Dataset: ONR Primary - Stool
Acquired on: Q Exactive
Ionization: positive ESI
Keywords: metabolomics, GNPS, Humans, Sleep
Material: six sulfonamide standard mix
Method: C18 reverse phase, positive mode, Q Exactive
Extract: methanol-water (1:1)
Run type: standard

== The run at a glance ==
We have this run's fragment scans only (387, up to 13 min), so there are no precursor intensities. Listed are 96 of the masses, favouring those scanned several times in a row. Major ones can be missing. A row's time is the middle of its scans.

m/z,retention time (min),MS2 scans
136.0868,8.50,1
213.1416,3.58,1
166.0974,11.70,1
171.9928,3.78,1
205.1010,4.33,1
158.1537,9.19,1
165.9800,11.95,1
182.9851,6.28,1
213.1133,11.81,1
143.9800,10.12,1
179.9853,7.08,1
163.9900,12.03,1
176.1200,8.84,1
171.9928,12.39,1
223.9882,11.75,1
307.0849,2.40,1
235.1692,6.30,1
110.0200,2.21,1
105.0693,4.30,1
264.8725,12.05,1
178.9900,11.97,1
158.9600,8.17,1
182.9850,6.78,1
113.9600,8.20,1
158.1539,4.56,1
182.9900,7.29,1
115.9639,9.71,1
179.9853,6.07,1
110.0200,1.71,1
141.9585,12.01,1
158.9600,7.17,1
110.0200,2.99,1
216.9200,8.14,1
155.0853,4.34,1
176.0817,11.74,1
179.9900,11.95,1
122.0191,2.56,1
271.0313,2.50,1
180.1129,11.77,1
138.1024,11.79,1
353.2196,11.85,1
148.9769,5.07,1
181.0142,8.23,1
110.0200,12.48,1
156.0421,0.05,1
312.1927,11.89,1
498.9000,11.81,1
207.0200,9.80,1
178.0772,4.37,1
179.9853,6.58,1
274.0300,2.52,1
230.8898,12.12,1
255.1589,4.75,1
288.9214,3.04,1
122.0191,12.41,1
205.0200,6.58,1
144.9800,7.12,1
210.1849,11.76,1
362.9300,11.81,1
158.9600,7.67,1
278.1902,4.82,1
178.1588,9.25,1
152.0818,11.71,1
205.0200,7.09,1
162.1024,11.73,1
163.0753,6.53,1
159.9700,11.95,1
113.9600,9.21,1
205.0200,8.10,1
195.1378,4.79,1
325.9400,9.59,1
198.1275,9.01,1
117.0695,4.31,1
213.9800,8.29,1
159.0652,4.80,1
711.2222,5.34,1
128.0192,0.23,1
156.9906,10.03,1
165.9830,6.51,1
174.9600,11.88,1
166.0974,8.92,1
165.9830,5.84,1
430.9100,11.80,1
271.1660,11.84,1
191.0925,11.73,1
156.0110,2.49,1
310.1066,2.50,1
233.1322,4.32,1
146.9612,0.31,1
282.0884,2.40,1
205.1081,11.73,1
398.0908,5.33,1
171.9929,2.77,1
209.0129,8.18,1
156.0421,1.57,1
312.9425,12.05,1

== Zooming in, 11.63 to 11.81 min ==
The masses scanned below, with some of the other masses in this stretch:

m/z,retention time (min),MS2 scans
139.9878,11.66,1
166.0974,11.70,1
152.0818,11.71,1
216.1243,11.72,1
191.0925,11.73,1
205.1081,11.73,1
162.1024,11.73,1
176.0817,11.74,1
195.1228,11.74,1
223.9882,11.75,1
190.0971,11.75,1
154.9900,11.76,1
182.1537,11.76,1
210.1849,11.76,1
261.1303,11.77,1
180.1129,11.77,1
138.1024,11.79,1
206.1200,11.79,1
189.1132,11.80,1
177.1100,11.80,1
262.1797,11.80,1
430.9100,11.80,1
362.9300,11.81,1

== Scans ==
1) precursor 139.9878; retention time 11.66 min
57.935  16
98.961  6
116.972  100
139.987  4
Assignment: Reads as inorganic or metal-containing ion.

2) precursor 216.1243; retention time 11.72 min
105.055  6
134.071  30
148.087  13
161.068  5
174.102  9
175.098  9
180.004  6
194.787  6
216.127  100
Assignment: Unknown.

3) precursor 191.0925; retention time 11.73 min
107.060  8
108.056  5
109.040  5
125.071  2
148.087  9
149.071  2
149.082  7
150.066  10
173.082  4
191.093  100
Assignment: The ion is C9H11N4O+.
Peaks: 107.060: C6H7N2+ loss of C3H4N2O | 108.056: C5H6N3+ loss of C4H5NO | 109.040: C5H5N2O+ loss of C4H6N2 | 125.071: C6H9N2O+ loss of C3H2N2 | 148.087: C8H10N3+ loss of HNCO | 149.071: C8H9N2O+ loss of CH2N2 | 149.082: C7H9N4+ loss of C2H2O | 150.066: C7H8N3O+ loss of C2H3N | 173.082: C9H9N4+ loss of H2O | 191.093: precursor

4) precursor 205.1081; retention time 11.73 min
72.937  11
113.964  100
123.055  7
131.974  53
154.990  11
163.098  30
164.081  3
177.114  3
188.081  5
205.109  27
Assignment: Precursor loses C2H2O to 163.098.

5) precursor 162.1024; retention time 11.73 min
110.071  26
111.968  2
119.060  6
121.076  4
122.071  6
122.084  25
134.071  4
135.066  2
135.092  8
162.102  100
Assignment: C9H12N3+; most likely C9H11N3 as [M+H]+. No structure assigned.
Peaks: 110.071: C5H8N3+ loss of C4H4 | 119.060: C7H7N2+ loss of C2H5N | 121.076: C7H9N2+ loss of C2H3N | 122.071: C6H8N3+ loss of C3H4 | 122.084: C7H10N2+• | 134.071: C7H8N3+ loss of C2H4 | 135.092: C8H11N2+ loss of HCN | 162.102: precursor

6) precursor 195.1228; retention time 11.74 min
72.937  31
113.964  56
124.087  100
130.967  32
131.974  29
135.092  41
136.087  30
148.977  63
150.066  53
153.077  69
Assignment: Best ion formula, uncertain: C9H15N4O+. A better scan would help confirm this.
Peaks: 124.087: C6H10N3+ loss of C3H5NO | 135.092: C8H11N2+ loss of CH4N2O | 136.087: C7H10N3+ loss of C2H5NO | 150.066: C7H8N3O+ loss of C2H7N | 153.077: C6H9N4O+ loss of C3H6

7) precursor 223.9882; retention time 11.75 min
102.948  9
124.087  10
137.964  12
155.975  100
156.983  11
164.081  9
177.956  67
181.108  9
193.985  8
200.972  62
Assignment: Reads as inorganic or metal-containing ion.

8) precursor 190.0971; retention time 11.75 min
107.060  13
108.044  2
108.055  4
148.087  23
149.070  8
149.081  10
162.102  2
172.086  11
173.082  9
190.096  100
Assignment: The ion is C10H12N3O+.
Peaks: 107.060: C6H7N2+ loss of C4H5NO | 108.044: C6H6NO+ loss of C4H6N2 | 108.055: C5H6N3+ loss of C5H6O | 148.087: C8H10N3+ loss of C2H2O | 149.070: C8H9N2O+ loss of C2H3N | 162.102: C9H12N3+ loss of CO | 172.086: C10H10N3+ loss of H2O | 190.096: precursor

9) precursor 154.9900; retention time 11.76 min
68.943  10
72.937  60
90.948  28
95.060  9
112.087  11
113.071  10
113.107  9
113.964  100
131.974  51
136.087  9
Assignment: Likely iron adduct ion: FeC4H7N2O+.

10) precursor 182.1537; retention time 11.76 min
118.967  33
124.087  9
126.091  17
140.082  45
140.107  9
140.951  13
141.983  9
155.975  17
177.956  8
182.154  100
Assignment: Best ion formula, uncertain: C11H20NO+. This spectrum alone may not be enough to confirm it.

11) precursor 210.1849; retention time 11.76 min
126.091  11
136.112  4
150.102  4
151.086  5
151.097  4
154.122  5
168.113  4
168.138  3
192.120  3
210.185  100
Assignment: Best ion formula, uncertain: C13H24NO+.

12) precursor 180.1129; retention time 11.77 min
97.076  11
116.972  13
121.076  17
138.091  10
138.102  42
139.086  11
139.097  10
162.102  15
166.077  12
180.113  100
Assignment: The ion is C9H14N3O+.
Peaks: 97.076: C5H9N2+ loss of C4H5NO | 121.076: C7H9N2+ loss of C2H5NO | 138.091: C8H12NO+ loss of CH2N2 | 138.102: C7H12N3+ loss of C2H2O | 139.086: C7H11N2O+ loss of C2H3N | 162.102: C9H12N3+ loss of H2O | 180.113: precursor

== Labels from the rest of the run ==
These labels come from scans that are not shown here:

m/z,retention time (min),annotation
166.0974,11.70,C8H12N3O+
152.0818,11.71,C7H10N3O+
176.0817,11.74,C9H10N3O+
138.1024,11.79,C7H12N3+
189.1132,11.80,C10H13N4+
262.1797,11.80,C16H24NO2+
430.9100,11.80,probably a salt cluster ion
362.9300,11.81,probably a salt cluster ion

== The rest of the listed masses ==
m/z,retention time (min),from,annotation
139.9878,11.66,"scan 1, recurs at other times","probably an inorganic or metal-containing ion (perhaps background, or a peak's tail)"
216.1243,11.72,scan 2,unknown
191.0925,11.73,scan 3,C9H11N4O+
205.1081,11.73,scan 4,unknown
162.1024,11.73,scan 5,probably C9H11N3 [M+H]+
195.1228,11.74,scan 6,tentatively C9H15N4O+
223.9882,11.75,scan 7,probably an inorganic or metal-containing ion
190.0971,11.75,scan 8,C10H12N3O+
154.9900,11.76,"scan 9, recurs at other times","probably an iron adduct ion (perhaps background, or a peak's tail)"
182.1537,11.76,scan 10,tentatively C11H20NO+
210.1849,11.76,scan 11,tentatively C13H24NO+
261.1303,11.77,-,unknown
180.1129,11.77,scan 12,C9H14N3O+
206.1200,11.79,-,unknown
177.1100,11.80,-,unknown